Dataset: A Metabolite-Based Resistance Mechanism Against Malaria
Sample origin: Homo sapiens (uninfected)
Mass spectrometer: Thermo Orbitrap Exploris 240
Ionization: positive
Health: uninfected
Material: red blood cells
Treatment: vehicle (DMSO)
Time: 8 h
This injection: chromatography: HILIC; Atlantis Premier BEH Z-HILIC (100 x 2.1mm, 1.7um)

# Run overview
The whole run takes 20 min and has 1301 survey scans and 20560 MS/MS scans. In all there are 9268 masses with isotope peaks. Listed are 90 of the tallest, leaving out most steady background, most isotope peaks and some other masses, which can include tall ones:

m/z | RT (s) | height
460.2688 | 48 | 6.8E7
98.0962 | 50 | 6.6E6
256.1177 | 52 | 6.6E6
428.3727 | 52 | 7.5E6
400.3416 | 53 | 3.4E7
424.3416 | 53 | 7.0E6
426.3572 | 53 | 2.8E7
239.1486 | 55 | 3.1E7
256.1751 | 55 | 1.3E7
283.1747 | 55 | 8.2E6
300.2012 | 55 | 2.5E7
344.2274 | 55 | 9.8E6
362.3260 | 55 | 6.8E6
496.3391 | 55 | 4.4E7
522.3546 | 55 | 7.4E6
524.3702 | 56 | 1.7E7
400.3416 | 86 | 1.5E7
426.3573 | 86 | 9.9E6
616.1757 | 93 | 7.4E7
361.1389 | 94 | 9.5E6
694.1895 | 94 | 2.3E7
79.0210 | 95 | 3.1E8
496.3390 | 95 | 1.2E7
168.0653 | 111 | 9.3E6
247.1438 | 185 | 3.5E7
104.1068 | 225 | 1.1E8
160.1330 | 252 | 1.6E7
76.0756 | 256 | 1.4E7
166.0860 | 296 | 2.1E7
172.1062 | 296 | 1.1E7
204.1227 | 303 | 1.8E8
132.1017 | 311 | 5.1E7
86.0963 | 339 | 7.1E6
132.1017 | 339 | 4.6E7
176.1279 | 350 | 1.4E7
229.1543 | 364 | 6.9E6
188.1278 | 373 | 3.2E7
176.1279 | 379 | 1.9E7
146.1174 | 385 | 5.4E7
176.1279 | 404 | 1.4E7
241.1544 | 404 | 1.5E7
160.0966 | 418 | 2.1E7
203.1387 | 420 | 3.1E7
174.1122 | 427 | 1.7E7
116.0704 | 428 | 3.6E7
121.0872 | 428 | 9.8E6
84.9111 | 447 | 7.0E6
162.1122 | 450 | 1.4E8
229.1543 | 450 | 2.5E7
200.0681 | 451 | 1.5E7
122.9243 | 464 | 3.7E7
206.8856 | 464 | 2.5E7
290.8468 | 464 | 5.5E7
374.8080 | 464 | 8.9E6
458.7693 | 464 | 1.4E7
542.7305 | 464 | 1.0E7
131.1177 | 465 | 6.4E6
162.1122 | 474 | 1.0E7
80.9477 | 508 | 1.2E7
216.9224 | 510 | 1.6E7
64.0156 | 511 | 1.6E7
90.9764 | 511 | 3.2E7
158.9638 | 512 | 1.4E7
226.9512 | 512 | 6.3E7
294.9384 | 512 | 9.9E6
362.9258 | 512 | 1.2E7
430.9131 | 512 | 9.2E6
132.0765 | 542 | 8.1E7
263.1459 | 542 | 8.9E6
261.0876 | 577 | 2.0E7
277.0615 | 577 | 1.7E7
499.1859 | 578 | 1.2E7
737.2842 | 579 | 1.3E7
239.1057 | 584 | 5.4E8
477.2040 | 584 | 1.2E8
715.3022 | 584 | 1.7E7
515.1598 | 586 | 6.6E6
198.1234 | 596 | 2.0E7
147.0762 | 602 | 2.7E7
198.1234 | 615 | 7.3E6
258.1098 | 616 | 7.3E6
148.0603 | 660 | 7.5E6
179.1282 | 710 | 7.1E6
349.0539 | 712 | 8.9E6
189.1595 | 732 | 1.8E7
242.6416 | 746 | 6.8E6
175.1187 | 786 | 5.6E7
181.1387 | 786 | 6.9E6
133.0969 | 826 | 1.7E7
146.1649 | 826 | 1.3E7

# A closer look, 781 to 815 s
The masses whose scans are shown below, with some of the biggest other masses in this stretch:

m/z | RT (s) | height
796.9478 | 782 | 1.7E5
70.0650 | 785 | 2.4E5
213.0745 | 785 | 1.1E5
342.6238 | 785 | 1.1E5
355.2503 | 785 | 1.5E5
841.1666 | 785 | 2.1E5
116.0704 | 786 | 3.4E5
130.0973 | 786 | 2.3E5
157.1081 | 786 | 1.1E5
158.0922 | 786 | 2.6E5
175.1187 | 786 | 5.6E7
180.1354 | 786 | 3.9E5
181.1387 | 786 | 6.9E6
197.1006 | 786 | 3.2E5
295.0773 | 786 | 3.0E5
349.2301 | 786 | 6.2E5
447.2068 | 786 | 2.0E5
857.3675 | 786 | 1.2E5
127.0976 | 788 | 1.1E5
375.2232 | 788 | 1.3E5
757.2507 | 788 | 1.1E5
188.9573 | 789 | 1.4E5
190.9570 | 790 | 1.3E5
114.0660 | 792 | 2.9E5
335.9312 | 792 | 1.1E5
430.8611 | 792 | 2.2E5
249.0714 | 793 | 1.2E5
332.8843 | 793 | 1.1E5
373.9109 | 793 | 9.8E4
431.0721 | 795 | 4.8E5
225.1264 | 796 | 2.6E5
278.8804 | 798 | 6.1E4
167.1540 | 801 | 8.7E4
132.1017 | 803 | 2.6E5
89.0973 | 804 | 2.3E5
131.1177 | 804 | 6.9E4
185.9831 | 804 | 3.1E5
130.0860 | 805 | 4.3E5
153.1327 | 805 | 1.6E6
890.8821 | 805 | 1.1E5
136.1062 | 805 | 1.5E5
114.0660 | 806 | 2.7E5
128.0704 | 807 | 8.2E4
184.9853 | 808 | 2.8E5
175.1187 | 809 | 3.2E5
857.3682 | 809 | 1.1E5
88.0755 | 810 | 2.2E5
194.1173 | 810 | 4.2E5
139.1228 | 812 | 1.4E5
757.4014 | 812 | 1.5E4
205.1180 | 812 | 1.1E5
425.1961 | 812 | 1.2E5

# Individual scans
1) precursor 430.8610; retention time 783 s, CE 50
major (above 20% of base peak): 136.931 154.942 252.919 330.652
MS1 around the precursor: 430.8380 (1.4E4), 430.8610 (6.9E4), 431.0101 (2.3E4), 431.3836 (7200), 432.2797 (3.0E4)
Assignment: Likely inorganic or metal-containing ion. This scan alone may not settle the call. (p = 0.78)

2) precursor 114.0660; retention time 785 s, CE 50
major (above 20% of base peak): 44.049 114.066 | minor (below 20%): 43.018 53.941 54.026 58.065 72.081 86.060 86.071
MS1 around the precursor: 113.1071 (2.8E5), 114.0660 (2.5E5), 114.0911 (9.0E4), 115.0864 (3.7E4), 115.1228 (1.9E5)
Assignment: [M+H]+ of C4H7N3O, probably Creatinine, CN1CC(=O)NC1=N. (p = 0.87). Likely class: Carboxylic acids and derivatives.
Peaks: m/z 114.066 C4H8N3O+ (precursor); m/z 86.071 C3H8N3+ loss of CO; m/z 58.065 C3H8N+ loss of CN2O; m/z 44.049 C2H6N+ loss of C2H2N2O; m/z 43.018 C2H3O+ loss of C2H5N3
Candidates for C4H7N3O [M+H]+, with the chance of each: Creatinine, CN1CC(=O)NC1=N, p=87%; not listed, p=13%

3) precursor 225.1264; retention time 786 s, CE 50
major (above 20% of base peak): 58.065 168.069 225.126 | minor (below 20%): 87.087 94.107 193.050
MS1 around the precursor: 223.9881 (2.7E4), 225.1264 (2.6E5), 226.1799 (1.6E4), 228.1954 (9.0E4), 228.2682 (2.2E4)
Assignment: Likely formula C8H20N2O3S ([M+H]+, ion C8H21N2O3S+). (p = 0.79).
Peaks: m/z 225.126 C8H21N2O3S+ (precursor); m/z 168.069 C5H14NO3S+ loss of C3H7N; m/z 58.065 C3H8N+ loss of C5H13NO3S

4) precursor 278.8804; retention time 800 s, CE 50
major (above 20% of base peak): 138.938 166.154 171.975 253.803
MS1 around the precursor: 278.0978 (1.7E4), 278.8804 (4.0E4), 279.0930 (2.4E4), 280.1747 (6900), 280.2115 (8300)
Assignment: Likely inorganic or metal-containing ion. (p = 0.65)

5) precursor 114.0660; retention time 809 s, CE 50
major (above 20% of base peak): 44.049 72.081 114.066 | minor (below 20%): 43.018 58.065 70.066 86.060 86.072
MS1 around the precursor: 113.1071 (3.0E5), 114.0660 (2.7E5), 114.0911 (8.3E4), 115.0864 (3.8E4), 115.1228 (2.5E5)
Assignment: [M+H]+ of C4H7N3O, probably Creatinine, CN1CC(=O)NC1=N. (p = 0.87). Likely class: Carboxylic acids and derivatives.
Peaks: m/z 114.066 C4H8N3O+ (precursor); m/z 86.072 C3H8N3+ loss of CO; m/z 58.065 C3H8N+ loss of CN2O; m/z 44.049 C2H6N+ loss of C2H2N2O; m/z 43.018 C2H3O+ loss of C2H5N3
Candidates for C4H7N3O [M+H]+, with the chance of each: Creatinine, CN1CC(=O)NC1=N, p=87%; not listed, p=13%

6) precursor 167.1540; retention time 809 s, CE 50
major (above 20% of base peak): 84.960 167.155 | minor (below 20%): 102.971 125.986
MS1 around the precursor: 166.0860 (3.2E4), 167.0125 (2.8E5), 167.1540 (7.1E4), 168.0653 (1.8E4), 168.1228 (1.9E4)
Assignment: Likely inorganic or metal-containing ion. This scan alone may not settle the call. (p = 0.78) The spectrum may be mixed.

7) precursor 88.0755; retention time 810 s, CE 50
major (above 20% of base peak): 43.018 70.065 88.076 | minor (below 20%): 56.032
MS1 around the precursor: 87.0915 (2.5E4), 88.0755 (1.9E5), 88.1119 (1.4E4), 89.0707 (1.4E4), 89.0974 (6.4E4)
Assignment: Likely formula C4H9NO ([M+H]+, ion C4H10NO+). (p = 0.78).
Peaks: m/z 88.076 C4H10NO+ (precursor); m/z 70.065 C4H8N+ loss of H2O; m/z 43.018 C2H3O+ loss of C2H7N
Candidates for C4H9NO [M+H]+, with the chance of each: 3-aminobut-3-en-2-ol, C=C(N)C(C)O, p=11%; 2-(1-Aziridinyl)ethanol, OCCN1CC1, p=6%; (1-methylaziridin-2-yl)methanol, CN1CC1CO, p=4%; not listed, p=79%

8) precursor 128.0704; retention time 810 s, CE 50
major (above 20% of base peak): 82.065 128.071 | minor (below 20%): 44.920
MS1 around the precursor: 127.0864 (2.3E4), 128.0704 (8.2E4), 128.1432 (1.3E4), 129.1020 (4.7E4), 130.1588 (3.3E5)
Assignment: The ion is C6H10NO2+. This scan alone may not settle the call. (p = 0.96).
Peaks: m/z 128.071 C6H10NO2+ (precursor); m/z 82.065 C5H8N+ loss of CH2O2
Candidates for C6H9NO2 [M+H]+, with the chance of each: 4-Methylene-proline, C=C1CNC(C(=O)O)C1, p=7%; 2,3,4,5-tetrahydropyridine-2-carboxylic acid, O=C(O)C1CCCC=N1, p=4%; not listed, p=89%

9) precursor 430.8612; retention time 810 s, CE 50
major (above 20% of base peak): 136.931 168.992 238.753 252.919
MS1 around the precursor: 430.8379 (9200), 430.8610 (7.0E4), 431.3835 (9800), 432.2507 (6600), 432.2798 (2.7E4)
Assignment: Likely inorganic or metal-containing ion. (p = 0.65)

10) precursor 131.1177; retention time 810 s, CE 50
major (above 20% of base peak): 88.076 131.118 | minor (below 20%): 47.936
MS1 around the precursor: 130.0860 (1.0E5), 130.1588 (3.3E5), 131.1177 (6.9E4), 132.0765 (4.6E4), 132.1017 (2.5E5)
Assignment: The ion is C6H15N2O+. This scan alone may not settle the call. (p = 0.96).
Peaks: m/z 131.118 C6H15N2O+ (precursor); m/z 88.076 C4H10NO+ loss of C2H5N

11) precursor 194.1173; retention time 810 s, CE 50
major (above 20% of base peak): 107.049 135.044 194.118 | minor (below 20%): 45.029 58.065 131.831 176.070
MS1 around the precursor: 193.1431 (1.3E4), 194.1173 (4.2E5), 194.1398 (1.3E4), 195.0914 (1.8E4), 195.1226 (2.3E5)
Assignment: Mass differences fit C3H9N to 135.044. Small ions: 107.049 C7H7O+, 58.065 C3H8N+.

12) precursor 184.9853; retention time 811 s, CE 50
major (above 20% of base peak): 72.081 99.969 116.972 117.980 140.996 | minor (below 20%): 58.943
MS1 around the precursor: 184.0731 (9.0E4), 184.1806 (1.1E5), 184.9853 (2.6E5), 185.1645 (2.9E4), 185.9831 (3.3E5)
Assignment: Likely inorganic or metal-containing ion. (p = 0.80)

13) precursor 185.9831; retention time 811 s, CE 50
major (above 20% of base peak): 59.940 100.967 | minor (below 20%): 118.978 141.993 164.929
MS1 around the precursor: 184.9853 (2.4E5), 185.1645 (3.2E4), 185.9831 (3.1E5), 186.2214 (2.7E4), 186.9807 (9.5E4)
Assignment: Likely inorganic or metal-containing ion. (p = 0.80)

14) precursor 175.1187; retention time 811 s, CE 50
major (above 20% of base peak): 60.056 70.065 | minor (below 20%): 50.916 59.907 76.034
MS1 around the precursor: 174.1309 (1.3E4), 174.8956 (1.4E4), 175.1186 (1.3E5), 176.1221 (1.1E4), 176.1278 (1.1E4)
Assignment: Tentatively Arginine, NC(N)=NCCCC(N)C(=O)O or a related isomer (C6H14N4O2, [M+H]+). (p = 0.64). Likely class: Carboxylic acids and derivatives.
Peaks: m/z 70.065 C4H8N+ loss of C2H7N3O2
Candidates for C6H14N4O2 [M+H]+, with the chance of each: Arginine, NC(N)=NCCCC(N)C(=O)O, p=49%; not listed, p=51%

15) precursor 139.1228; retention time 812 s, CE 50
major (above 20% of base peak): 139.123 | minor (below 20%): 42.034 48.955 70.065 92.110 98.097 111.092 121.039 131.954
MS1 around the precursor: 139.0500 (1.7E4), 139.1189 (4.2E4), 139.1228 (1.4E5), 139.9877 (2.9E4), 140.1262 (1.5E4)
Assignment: The ion is C8H15N2+. (p = 0.99).
Peaks: m/z 139.123 C8H15N2+ (precursor); m/z 111.092 C6H11N2+ loss of C2H4; m/z 98.097 C6H12N+ loss of C2H3N; m/z 70.065 C4H8N+ loss of C4H7N; m/z 42.034 C2H4N+ loss of C6H11N

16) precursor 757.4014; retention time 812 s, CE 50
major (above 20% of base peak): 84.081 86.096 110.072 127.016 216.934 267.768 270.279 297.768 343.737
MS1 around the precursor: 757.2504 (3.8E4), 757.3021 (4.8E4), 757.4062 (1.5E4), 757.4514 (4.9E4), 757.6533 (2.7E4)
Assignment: Small ions: 110.072 C5H8N3+, 86.096 C5H12N+, 84.081 C5H10N+. The spectrum may be mixed.

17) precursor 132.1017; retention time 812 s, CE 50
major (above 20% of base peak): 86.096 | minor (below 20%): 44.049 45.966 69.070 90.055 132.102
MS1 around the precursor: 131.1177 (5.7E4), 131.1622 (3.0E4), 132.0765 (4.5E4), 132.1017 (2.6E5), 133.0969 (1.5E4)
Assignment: Tentatively Leucine, CC(C)CC(N)C(=O)O or a related isomer (C6H13NO2, [M+H]+). (p = 0.54). Likely class: Carboxylic acids and derivatives.
Peaks: m/z 132.102 C6H14NO2+ (precursor); m/z 90.055 C3H8NO2+ loss of C3H6; m/z 86.096 C5H12N+ loss of CH2O2; m/z 69.070 C5H9+ loss of CH5NO2; m/z 44.049 C2H6N+ loss of C4H8O2
Candidates for C6H13NO2 [M+H]+, with the chance of each: Leucine, CC(C)CC(N)C(=O)O, p=29%; Isoleucine, CCC(C)C(N)C(=O)O, p=10%; not listed, p=61%

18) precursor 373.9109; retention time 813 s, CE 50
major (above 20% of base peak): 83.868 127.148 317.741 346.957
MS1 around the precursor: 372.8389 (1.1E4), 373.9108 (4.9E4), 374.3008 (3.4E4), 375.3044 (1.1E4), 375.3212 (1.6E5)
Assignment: Likely inorganic or metal-containing ion. (p = 0.65) The spectrum may be mixed.

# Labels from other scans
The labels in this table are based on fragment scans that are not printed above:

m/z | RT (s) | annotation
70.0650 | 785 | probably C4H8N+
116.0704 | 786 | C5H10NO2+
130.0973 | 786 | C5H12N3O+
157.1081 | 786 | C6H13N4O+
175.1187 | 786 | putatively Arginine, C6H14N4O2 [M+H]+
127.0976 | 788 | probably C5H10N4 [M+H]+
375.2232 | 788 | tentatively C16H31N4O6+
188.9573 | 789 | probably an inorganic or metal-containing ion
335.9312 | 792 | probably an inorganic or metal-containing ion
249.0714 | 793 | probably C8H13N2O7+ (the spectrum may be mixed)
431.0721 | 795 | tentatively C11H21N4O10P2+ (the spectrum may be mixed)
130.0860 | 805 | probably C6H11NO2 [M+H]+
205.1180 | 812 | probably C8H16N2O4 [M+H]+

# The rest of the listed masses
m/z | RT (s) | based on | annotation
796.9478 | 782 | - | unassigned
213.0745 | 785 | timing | probably [M+K]+ of the molecule that gives 175.1187 (putatively Arginine)
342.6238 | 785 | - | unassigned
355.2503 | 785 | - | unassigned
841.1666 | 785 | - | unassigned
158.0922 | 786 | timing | probably [M+H-NH3]+ of the molecule that gives 175.1187 (putatively Arginine)
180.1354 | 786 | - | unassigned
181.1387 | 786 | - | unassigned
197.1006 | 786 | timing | probably [M+Na]+ of the molecule that gives 175.1187 (putatively Arginine)
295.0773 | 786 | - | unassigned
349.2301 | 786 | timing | probably [2M+H]+ of the molecule that gives 175.1187 (putatively Arginine)
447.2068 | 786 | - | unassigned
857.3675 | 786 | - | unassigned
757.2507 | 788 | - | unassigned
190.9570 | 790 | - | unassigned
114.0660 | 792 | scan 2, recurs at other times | likely Creatinine, C4H7N3O [M+H]+ (perhaps background, or a peak's tail)
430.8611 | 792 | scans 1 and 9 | probably an inorganic or metal-containing ion
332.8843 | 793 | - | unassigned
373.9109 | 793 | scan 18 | probably an inorganic or metal-containing ion
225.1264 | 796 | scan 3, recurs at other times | probably C8H20N2O3S [M+H]+ (perhaps background, or a peak's tail)
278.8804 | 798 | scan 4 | probably an inorganic or metal-containing ion
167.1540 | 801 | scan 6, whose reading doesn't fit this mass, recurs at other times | unassigned (perhaps background, or a peak's tail)
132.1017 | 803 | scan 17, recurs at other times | tentatively Leucine or an isomer, C6H13NO2 [M+H]+ (perhaps background, or a peak's tail)
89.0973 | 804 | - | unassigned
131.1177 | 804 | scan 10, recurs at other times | probably C6H15N2O+ (perhaps background, or a peak's tail)
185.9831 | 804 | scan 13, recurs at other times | probably an inorganic or metal-containing ion (perhaps background, or a peak's tail)
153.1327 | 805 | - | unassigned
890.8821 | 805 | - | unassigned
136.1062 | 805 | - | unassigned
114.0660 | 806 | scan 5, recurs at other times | likely Creatinine, C4H7N3O [M+H]+ (perhaps background, or a peak's tail)
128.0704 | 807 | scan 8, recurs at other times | probably C6H10NO2+ (perhaps background, or a peak's tail)
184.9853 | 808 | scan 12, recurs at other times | probably an inorganic or metal-containing ion (perhaps background, or a peak's tail)
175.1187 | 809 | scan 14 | tentatively Arginine or an isomer, C6H14N4O2 [M+H]+
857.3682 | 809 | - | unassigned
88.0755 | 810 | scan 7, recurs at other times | probably C4H9NO [M+H]+ (perhaps background, or a peak's tail)
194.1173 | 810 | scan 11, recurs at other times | unassigned (perhaps background, or a peak's tail)
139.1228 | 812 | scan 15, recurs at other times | C8H15N2+ (perhaps background, or a peak's tail)
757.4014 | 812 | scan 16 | unassigned
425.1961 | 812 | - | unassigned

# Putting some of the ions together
- At 786 s, 5 masses probably come from one molecule, putatively Arginine (C6H14N4O2): 175.1187 [M+H]+, 197.1006 [M+Na]+, 213.0745 [M+K]+, 349.2301 [2M+H]+ and 158.0922 [M+H-NH3]+.